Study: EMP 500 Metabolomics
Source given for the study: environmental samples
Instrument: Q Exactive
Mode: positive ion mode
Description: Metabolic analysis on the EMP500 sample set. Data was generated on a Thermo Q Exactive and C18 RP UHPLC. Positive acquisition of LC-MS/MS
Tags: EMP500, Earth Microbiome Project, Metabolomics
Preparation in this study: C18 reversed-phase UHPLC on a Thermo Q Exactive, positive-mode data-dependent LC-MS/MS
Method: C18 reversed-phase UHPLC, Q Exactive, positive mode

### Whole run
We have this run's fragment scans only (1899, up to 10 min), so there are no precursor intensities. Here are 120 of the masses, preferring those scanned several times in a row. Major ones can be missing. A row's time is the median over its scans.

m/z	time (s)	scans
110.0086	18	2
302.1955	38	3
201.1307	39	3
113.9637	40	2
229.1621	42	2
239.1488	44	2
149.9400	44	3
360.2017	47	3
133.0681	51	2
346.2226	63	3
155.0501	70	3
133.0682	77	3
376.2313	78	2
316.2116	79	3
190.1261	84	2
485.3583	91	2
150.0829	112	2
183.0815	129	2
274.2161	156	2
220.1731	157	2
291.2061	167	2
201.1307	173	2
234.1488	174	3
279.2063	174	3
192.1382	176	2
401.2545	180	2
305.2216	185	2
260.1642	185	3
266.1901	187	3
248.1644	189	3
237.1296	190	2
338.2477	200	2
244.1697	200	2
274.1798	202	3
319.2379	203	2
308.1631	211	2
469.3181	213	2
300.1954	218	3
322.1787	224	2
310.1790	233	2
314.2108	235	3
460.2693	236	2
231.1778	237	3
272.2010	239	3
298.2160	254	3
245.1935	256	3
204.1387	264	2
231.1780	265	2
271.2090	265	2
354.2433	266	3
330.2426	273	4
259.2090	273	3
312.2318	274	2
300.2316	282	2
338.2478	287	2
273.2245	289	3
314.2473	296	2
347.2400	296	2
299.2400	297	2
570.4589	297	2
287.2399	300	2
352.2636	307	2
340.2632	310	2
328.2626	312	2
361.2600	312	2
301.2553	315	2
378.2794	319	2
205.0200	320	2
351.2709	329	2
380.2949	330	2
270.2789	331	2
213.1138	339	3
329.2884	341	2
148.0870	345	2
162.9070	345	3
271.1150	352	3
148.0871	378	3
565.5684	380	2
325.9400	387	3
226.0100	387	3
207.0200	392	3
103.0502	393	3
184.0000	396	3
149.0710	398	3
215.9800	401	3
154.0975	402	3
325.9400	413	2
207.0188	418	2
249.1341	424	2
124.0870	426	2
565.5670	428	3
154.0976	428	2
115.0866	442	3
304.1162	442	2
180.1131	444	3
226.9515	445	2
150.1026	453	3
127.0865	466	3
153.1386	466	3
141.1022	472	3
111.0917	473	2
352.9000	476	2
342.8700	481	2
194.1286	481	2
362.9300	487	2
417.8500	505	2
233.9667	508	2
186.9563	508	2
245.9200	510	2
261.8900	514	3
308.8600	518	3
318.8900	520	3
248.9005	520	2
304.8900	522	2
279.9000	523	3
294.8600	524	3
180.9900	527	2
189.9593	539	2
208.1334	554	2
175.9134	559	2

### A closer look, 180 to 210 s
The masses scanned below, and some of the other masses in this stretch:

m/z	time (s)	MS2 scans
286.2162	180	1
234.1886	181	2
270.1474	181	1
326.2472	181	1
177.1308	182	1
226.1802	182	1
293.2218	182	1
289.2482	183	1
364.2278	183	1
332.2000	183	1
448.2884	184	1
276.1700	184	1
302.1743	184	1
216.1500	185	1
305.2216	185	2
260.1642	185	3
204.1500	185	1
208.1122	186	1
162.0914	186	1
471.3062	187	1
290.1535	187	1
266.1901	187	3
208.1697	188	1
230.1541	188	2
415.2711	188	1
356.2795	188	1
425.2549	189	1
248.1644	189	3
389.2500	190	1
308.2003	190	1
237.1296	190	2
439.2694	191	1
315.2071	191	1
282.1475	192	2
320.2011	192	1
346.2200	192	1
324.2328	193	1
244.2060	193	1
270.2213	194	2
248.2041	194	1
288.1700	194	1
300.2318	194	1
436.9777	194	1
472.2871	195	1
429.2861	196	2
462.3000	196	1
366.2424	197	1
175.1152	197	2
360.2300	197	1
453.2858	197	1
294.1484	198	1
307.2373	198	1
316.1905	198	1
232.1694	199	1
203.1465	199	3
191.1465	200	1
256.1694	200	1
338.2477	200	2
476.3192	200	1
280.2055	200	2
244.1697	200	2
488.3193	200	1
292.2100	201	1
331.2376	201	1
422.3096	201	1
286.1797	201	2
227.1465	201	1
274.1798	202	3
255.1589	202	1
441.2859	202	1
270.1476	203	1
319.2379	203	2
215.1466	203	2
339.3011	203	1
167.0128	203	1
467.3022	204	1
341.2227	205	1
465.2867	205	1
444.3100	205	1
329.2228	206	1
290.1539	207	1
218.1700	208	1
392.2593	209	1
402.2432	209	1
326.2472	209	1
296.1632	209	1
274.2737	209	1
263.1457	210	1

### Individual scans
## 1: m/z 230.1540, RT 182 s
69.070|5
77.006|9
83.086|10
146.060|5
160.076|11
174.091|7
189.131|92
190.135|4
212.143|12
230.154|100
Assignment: Ion formula C15H20NO+; adduct and structure open.

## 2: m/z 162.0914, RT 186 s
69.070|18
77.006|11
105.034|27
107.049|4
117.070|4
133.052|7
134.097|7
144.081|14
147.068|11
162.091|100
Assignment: Ion formula C10H12NO+; adduct and structure open. (p = 1.00).
Peaks:
69.070 C5H9+ (loss of C5H3NO)
105.034 C7H5O+ (loss of C3H7N)
107.049 C7H7O+ (loss of C3H5N)
117.070 C9H9+ (loss of CH3NO)
133.052 C8H7NO+•
134.097 C9H12N+ (loss of CO)
144.081 C10H10N+ (loss of H2O)
147.068 C9H9NO+•
162.091 C10H12NO+ (precursor)

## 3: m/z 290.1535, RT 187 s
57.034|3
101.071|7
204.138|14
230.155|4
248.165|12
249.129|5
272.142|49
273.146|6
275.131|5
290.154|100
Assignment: Ion formula probably C20H20NO+. (p = 0.56).
Peaks:
57.034 C3H5O+
249.129 C18H17O+ (loss of C2H3N)
272.142 C20H18N+ (loss of H2O)
275.131 C19H17NO+•
290.154 C20H20NO+ (precursor)

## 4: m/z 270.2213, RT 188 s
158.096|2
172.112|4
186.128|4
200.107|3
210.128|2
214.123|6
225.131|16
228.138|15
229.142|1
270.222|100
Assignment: Ion formula C19H28N+; adduct and structure open. This scan alone may not settle the call.

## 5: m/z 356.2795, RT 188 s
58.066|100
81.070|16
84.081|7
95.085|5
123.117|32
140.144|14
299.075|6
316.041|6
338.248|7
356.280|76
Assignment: C20H38NO4+; most likely C20H37NO4 as [M+H]+. No structure assigned. (p = 0.96).
Possible structures for C20H37NO4 [M+H]+ (probability):
COC(=O)CCCCCCCCC(=O)OC1CC(C)(C)NC(C)(C)C1 (in silico) 0.11
CCC(C)(CC(C)(C)C(=O)OC)C(=O)OC1CC(C)(C)NC(C)(C)C1 0.03
not listed 0.86
Peaks:
58.066 C3H8N+
81.070 C6H9+
84.081 C5H10N+
95.085 C7H11+
123.117 C9H15+
140.144 C9H18N+
356.280 C20H38NO4+ (precursor)

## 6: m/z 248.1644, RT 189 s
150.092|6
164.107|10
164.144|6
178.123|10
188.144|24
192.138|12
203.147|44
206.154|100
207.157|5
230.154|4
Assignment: C15H22NO2+; most likely C15H21NO2 as [M+H]+. No structure assigned. (p = 0.86).
Peaks:
150.092 C9H12NO+ (loss of C6H10O)
164.107 C10H14NO+ (loss of C5H8O)
164.144 C11H18N+ (loss of C4H4O2)
178.123 C11H16NO+ (loss of C4H6O)
188.144 C13H18N+ (loss of C2H4O2)
192.138 C12H18NO+ (loss of C3H4O)
206.154 C13H20NO+ (loss of C2H2O)
230.154 C15H20NO+ (loss of H2O)

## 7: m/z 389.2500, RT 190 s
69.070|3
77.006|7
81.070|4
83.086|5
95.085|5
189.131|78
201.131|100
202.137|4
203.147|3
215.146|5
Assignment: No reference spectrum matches. No formula scored well. Low-mass fragments fit 95.085 C7H11+, 83.086 C6H11+.

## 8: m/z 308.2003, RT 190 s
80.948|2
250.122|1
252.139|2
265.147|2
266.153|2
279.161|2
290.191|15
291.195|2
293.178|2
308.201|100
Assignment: Ion formula C21H26NO+; adduct and structure open. (p = 0.99).
Peaks:
250.122 C17H16NO+ (loss of C4H10)
252.139 C17H18NO+ (loss of C4H8)
265.147 C18H19NO+•
266.153 C18H20NO+ (loss of C3H6)
279.161 C19H21NO+•
290.191 C21H24N+ (loss of H2O)
293.178 C20H23NO+•
308.201 C21H26NO+ (precursor)

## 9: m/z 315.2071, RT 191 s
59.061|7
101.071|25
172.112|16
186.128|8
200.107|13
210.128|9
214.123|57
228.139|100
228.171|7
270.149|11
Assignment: Ion formula C19H27N2O2+; adduct and structure open. (p = 0.96).
Peaks:
59.061 C2H7N2+
101.071 C4H9N2O+
172.112 C12H14N+ (loss of C7H13NO2)
186.128 C13H16N+ (loss of C6H11NO2)
200.107 C13H14NO+ (loss of C6H13NO)
210.128 C15H16N+ (loss of C4H11NO2)
214.123 C14H16NO+ (loss of C5H11NO)
228.139 C15H18NO+ (loss of C4H9NO)
270.149 C17H20NO2+ (loss of C2H7N)

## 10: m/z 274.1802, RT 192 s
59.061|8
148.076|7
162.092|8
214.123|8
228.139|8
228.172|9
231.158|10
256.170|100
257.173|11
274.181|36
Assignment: Ion formula C17H24NO2+; adduct and structure open. (p = 0.97).
Peaks:
148.076 C9H10NO+ (loss of C8H14O)
162.092 C10H12NO+ (loss of C7H12O)
214.123 C14H16NO+ (loss of C3H8O)
228.139 C15H18NO+ (loss of C2H6O)
256.170 C17H22NO+ (loss of H2O)
274.181 C17H24NO2+ (precursor)

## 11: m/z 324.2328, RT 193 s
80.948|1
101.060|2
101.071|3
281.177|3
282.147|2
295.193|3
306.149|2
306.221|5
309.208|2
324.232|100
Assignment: Ion formula C22H30NO+; adduct and structure open. This scan alone may not settle the call.

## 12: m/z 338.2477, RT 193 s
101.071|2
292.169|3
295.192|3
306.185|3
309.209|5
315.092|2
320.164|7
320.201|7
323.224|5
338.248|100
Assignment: Ion formula probably C23H32NO+. May be an in-source fragment.

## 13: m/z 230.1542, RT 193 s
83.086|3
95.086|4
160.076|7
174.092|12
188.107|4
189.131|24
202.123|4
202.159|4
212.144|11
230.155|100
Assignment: Ion formula C15H20NO+; adduct and structure open. (p = 1.00).
Peaks:
83.086 C6H11+ (loss of C9H9NO)
95.086 C7H11+ (loss of C8H9NO)
160.076 C10H10NO+ (loss of C5H10)
174.092 C11H12NO+ (loss of C4H8)
188.107 C12H14NO+ (loss of C3H6)
202.123 C13H16NO+ (loss of C2H4)
202.159 C14H20N+ (loss of CO)
212.144 C15H18N+ (loss of H2O)
230.155 C15H20NO+ (precursor)

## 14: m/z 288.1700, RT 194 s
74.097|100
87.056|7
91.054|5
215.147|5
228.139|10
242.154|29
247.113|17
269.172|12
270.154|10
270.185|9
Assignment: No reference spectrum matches. Ranked ion formulas (unconfirmed): C16H22N3O2+ 0.15. Low-mass fragments fit 87.056 C3H7N2O+, 74.097 C4H12N+.

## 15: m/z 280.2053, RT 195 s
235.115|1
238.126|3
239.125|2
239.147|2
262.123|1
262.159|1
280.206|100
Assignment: Ion formula probably C20H26N+. This scan alone may not settle the call.

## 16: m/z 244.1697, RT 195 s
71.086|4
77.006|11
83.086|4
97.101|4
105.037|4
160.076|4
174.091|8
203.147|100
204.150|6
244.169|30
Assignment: Ion formula C16H22NO+; adduct and structure open. Some main peaks are unassigned, so the spectrum may be mixed.

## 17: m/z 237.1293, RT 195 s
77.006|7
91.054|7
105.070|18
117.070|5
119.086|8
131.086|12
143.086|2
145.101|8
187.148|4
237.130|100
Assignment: C12H22NaOS+; most likely C12H22OS as [M+Na]+. No structure assigned. Another ion of the same compound would help confirm this. (p = 0.86).
Peaks:
77.006 C2H5OS+ (loss of C10H17Na)
91.054 C7H7+
105.070 C8H9+
119.086 C9H11+
237.130 C12H22NaOS+ (precursor)

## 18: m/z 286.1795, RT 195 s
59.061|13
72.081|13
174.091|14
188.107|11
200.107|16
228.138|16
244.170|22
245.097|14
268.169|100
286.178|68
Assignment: C18H24NO2+; most likely C18H23NO2 as [M+H]+. No structure assigned. (p = 0.83).
Peaks:
72.081 C4H10N+
174.091 C11H12NO+ (loss of C7H12O)
188.107 C12H14NO+ (loss of C6H10O)
200.107 C13H14NO+ (loss of C5H10O)
228.138 C15H18NO+ (loss of C3H6O)
244.170 C16H22NO+ (loss of C2H2O)
268.169 C18H22NO+ (loss of H2O)
286.178 C18H24NO2+ (precursor)

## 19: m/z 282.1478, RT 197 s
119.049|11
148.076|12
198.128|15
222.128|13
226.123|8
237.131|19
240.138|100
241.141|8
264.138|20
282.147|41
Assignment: Ion formula C16H21NNaO2+; adduct and structure open. Another ion of the same compound would help confirm this. (p = 0.93).
Peaks:
119.049 C8H7O+ (loss of C8H14NNaO)
148.076 C9H10NO+ (loss of C7H11NaO)
198.128 C14H16N+ (loss of C2H5NaO2)
222.128 C16H16N+
226.123 C15H16NO+
240.138 C16H18NO+
282.147 C16H21NNaO2+ (precursor)

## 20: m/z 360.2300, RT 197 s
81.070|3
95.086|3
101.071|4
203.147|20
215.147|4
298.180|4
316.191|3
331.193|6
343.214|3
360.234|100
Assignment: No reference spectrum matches. No formula scored well. Low-mass fragments fit 101.071 C4H9N2O+, 95.086 C7H11+, 81.070 C6H9+.

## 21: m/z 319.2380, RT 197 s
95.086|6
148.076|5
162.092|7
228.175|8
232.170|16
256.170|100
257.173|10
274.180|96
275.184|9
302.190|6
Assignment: Ion formula probably C19H31N2O2+. (p = 0.72).
Peaks:
95.086 C7H11+
148.076 C9H10NO+ (loss of C10H21NO)
162.092 C10H12NO+ (loss of C9H19NO)
228.175 C16H22N+ (loss of C3H9NO2)
232.170 C15H22NO+ (loss of C4H9NO)
256.170 C17H22NO+
274.180 C17H24NO2+ (loss of C2H7N)

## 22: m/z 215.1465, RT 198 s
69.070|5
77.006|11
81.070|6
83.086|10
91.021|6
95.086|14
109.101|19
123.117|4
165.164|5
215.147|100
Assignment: C12H23OS+; most likely C12H22OS as [M+H]+. No structure assigned. (p = 0.91).
Peaks:
69.070 C5H9+ (loss of C7H14OS)
77.006 C2H5OS+ (loss of C10H18)
81.070 C6H9+ (loss of C6H14OS)
83.086 C6H11+ (loss of C6H12OS)
91.021 C3H7OS+ (loss of C9H16)
95.086 C7H11+ (loss of C5H12OS)
109.101 C8H13+ (loss of C4H10OS)
123.117 C9H15+ (loss of C3H8OS)
165.164 C12H21+ (loss of H2OS)
215.147 C12H23OS+ (precursor)

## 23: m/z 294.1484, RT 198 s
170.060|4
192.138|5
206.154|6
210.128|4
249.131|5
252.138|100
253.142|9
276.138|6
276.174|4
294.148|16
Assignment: Ion formula probably C19H20NO2+. (p = 0.55).
Peaks:
252.138 C17H18NO+ (loss of C2H2O)
276.138 C19H18NO+ (loss of H2O)
294.148 C19H20NO2+ (precursor)

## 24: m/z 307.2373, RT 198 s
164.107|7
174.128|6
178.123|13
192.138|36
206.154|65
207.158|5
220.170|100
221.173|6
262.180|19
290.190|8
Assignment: Ion formula probably C16H32N2NaO2+. Another ion of the same compound would help confirm this. (p = 0.63).
Peaks:
164.107 C10H14NO+
206.154 C13H20NO+
220.170 C14H22NO+

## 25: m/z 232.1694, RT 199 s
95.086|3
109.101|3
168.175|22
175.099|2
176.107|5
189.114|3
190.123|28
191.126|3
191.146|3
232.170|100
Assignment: Ion formula C15H22NO+; adduct and structure open. (p = 0.99).
Peaks:
95.086 C7H11+ (loss of C8H11NO)
109.101 C8H13+ (loss of C7H9NO)
176.107 C11H14NO+ (loss of C4H8)
189.114 C12H15NO+•
190.123 C12H16NO+ (loss of C3H6)
232.170 C15H22NO+ (precursor)

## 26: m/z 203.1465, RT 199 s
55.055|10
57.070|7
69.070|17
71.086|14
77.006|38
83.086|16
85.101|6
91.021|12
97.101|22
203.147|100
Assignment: C11H23OS+; most likely C11H22OS as [M+H]+. No structure assigned. (p = 0.76).
Peaks:
55.055 C4H7+ (loss of C7H16OS)
57.070 C4H9+ (loss of C7H14OS)
69.070 C5H9+ (loss of C6H14OS)
71.086 C5H11+ (loss of C6H12OS)
77.006 C2H5OS+ (loss of C9H18)
83.086 C6H11+ (loss of C5H12OS)
85.101 C6H13+ (loss of C5H10OS)
91.021 C3H7OS+ (loss of C8H16)
97.101 C7H13+ (loss of C4H10OS)
203.147 C11H23OS+ (precursor)

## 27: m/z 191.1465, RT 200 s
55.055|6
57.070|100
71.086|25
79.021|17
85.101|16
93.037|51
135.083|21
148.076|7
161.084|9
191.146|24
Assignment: C10H23OS+; most likely C10H22OS as [M+H]+. No structure assigned. (p = 0.97).
Peaks:
55.055 C4H7+
57.070 C4H9+ (loss of C6H14OS)
71.086 C5H11+ (loss of C5H12OS)
79.021 C2H7OS+ (loss of C8H16)
85.101 C6H13+ (loss of C4H10OS)
93.037 C3H9OS+ (loss of C7H14)
191.146 C10H23OS+ (precursor)

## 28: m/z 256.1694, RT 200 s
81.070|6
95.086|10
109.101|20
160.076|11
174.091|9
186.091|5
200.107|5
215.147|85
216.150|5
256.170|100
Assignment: Ion formula C17H22NO+; adduct and structure open.

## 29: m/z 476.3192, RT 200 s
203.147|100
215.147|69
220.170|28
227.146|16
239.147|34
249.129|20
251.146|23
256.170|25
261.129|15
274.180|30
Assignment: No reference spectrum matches. Ranked ion formulas (unconfirmed): C28H46NO3S+ 0.52. If right, neutral C28H45NO3S, [M+H]+. Under C28H46NO3S+: fragments: 274.180 C17H24NO2+, 256.170 C17H22NO+, 251.146 C15H23OS+, 239.147 C14H23OS+, 227.146 C13H23OS+, 220.170 C14H22NO+, 215.147 C12H23OS+, 203.147 C11H23OS+.

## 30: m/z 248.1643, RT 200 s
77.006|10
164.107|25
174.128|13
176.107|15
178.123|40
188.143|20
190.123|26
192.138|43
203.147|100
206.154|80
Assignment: C15H22NO2+; most likely C15H21NO2 as [M+H]+. No structure assigned. (p = 0.85).
Peaks:
164.107 C10H14NO+ (loss of C5H8O)
174.128 C12H16N+ (loss of C3H6O2)
176.107 C11H14NO+ (loss of C4H8O)
178.123 C11H16NO+ (loss of C4H6O)
188.143 C13H18N+ (loss of C2H4O2)
190.123 C12H16NO+ (loss of C3H6O)
192.138 C12H18NO+ (loss of C3H4O)
206.154 C13H20NO+ (loss of C2H2O)

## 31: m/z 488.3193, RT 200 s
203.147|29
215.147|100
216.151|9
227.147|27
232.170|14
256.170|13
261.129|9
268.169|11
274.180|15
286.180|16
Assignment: Ion formula probably C25H46NO8+. This scan alone may not settle the call. Some main peaks are unassigned, so the spectrum may be mixed.

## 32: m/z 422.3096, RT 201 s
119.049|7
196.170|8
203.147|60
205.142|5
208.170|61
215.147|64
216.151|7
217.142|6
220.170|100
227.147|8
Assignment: Ion formula probably C22H48NO2S2+. Another ion of the same compound would help confirm this. (p = 0.77).
Peaks:
196.170 C12H22NO+
203.147 C11H23OS+
208.170 C13H22NO+
215.147 C12H23OS+
227.147 C13H23OS+

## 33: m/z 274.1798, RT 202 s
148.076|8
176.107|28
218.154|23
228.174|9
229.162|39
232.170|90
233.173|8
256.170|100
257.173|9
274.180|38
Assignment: Ion formula C17H24NO2+; adduct and structure open. (p = 0.99).
Peaks:
148.076 C9H10NO+ (loss of C8H14O)
176.107 C11H14NO+ (loss of C6H10O)
218.154 C14H20NO+ (loss of C3H4O)
228.174 C16H22N+ (loss of CH2O2)
232.170 C15H22NO+ (loss of C2H2O)
256.170 C17H22NO+ (loss of H2O)
274.180 C17H24NO2+ (precursor)

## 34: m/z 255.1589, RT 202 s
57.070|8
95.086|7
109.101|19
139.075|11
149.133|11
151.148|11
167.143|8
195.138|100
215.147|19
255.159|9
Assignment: Ion formula C14H23O4+; adduct and structure open. (p = 0.99).
Peaks:
57.070 C4H9+ (loss of C10H14O4)
95.086 C7H11+ (loss of C7H12O4)
109.101 C8H13+ (loss of C6H10O4)
139.075 C8H11O2+ (loss of C6H12O2)
149.133 C11H17+ (loss of C3H6O4)
151.148 C11H19+ (loss of C3H4O4)
167.143 C11H19O+ (loss of C3H4O3)
195.138 C12H19O2+ (loss of C2H4O2)
255.159 C14H23O4+ (precursor)

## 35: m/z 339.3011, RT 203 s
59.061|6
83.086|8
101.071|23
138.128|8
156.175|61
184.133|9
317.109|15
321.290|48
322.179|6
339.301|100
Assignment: Ion formula C20H39N2O2+; adduct and structure open. (p = 1.00).
Peaks:
59.061 C2H7N2+
83.086 C6H11+
101.071 C4H9N2O+
138.128 C9H16N+
156.175 C10H22N+ (loss of C10H17NO2)
184.133 C10H18NO2+ (loss of C10H21N)
321.290 C20H37N2O+ (loss of H2O)
339.301 C20H39N2O2+ (precursor)

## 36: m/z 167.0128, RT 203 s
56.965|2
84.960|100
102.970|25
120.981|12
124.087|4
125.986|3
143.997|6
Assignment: Likely calcium adduct ion: CaC5H7N2O2+. (p = 0.89)

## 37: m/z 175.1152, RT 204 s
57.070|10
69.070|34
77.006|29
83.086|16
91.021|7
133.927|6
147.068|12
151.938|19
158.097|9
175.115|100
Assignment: Ion formula probably C9H19OS+. (p = 0.55).
Possible structures for C9H18OS [M+H]+ (probability):
CCCCCCCCC=S=O (in silico) 0.13
not listed 0.87
Peaks:
57.070 C4H9+ (loss of C5H10OS)
69.070 C5H9+ (loss of C4H10OS)
77.006 C2H5OS+ (loss of C7H14)
83.086 C6H11+ (loss of C3H8OS)
91.021 C3H7OS+ (loss of C6H12)
175.115 C9H19OS+ (precursor)

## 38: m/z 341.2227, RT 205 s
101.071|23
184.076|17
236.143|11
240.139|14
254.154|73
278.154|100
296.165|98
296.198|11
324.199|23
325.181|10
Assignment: Ion formula probably C21H29N2O2+. (p = 0.72).
Peaks:
101.071 C4H9N2O+
184.076 C12H10NO+ (loss of C9H19NO)
236.143 C17H18N+ (loss of C4H11NO2)
240.139 C16H18NO+ (loss of C5H11NO)
254.154 C17H20NO+ (loss of C4H9NO)
278.154 C19H20NO+
296.165 C19H22NO2+ (loss of C2H7N)

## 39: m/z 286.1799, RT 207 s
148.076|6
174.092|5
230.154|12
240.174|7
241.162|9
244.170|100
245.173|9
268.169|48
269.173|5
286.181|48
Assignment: C18H24NO2+; most likely C18H23NO2 as [M+H]+. No structure assigned. (p = 0.79).
Peaks:
148.076 C9H10NO+ (loss of C9H14O)
174.092 C11H12NO+ (loss of C7H12O)
230.154 C15H20NO+ (loss of C3H4O)
240.174 C17H22N+ (loss of CH2O2)
244.170 C16H22NO+ (loss of C2H2O)
268.169 C18H22NO+ (loss of H2O)
286.181 C18H24NO2+ (precursor)

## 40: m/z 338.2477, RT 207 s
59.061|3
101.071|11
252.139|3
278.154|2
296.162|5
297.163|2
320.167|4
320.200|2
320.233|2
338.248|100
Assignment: Ion formula C23H32NO+; adduct and structure open. This scan alone may not settle the call.

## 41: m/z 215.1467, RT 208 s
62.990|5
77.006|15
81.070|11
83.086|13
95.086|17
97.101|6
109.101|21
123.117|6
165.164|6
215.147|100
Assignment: C12H23OS+; most likely C12H22OS as [M+H]+. No structure assigned. (p = 0.90).
Peaks:
62.990 CH3OS+ (loss of C11H20)
77.006 C2H5OS+ (loss of C10H18)
81.070 C6H9+ (loss of C6H14OS)
83.086 C6H11+ (loss of C6H12OS)
95.086 C7H11+ (loss of C5H12OS)
97.101 C7H13+ (loss of C5H10OS)
109.101 C8H13+ (loss of C4H10OS)
123.117 C9H15+ (loss of C3H8OS)
165.164 C12H21+ (loss of H2OS)
215.147 C12H23OS+ (precursor)

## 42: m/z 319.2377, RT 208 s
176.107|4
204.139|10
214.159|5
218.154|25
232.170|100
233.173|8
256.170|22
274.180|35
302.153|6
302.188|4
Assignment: Ion formula probably C19H31N2O2+. (p = 0.72).
Peaks:
176.107 C11H14NO+ (loss of C8H17NO)
204.139 C13H18NO+ (loss of C6H13NO)
214.159 C15H20N+ (loss of C4H11NO2)
218.154 C14H20NO+ (loss of C5H11NO)
232.170 C15H22NO+ (loss of C4H9NO)
256.170 C17H22NO+
274.180 C17H24NO2+ (loss of C2H7N)

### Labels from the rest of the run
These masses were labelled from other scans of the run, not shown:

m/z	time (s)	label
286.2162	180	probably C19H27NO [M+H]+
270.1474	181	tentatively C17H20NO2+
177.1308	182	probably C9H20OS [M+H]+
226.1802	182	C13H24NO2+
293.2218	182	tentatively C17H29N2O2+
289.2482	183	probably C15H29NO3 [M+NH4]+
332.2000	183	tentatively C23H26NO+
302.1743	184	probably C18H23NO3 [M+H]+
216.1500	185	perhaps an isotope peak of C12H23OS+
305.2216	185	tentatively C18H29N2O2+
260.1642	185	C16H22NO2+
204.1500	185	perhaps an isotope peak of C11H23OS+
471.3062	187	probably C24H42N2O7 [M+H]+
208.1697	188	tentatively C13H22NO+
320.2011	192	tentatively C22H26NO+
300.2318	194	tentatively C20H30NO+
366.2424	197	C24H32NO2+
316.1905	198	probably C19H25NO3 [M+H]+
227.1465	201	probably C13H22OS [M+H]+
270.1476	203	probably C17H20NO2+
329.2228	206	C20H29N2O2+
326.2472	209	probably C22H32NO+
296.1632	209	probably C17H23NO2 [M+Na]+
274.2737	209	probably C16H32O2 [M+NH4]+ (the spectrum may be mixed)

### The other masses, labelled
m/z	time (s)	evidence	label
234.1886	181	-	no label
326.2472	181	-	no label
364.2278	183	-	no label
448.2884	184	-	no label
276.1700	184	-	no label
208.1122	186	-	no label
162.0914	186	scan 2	C10H12NO+
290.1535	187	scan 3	tentatively C20H20NO+
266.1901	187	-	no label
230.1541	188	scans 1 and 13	probably C15H20NO+
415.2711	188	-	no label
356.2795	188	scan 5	probably C20H37NO4 [M+H]+
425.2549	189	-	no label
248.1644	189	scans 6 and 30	probably C15H21NO2 [M+H]+
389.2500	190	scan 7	no label
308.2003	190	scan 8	C21H26NO+
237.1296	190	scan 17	probably C12H22OS [M+Na]+
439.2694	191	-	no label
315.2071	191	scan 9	C19H27N2O2+
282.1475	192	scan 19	probably C16H21NNaO2+
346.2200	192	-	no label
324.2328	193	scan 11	probably C22H30NO+
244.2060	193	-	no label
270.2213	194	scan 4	probably C19H28N+
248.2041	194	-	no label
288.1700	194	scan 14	no label
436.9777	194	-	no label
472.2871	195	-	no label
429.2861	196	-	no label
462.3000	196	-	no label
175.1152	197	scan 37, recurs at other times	tentatively C9H19OS+ (perhaps background, or a peak's tail)
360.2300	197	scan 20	no label
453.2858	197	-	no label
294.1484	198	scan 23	tentatively C19H20NO2+
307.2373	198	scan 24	tentatively C16H32N2NaO2+
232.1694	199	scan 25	C15H22NO+
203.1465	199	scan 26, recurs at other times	probably C11H22OS [M+H]+ (perhaps background, or a peak's tail)
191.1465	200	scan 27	probably C10H22OS [M+H]+
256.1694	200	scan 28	probably C17H22NO+
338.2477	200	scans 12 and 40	tentatively C23H32NO+
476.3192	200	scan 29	no label
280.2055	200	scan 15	tentatively C20H26N+
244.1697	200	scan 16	probably C16H22NO+ (the spectrum may be mixed)
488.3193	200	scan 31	tentatively C25H46NO8+ (the spectrum may be mixed)
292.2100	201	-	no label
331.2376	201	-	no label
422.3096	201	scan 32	tentatively C22H48NO2S2+
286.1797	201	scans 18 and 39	probably C18H23NO2 [M+H]+
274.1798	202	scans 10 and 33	C17H24NO2+
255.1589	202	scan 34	C14H23O4+
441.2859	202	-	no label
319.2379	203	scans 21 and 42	tentatively C19H31N2O2+
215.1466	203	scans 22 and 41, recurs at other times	probably C12H22OS [M+H]+ (perhaps background, or a peak's tail)
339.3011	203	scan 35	C20H39N2O2+
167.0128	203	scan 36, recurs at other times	probably a calcium adduct ion (perhaps background, or a peak's tail)
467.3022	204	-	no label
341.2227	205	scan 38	tentatively C21H29N2O2+
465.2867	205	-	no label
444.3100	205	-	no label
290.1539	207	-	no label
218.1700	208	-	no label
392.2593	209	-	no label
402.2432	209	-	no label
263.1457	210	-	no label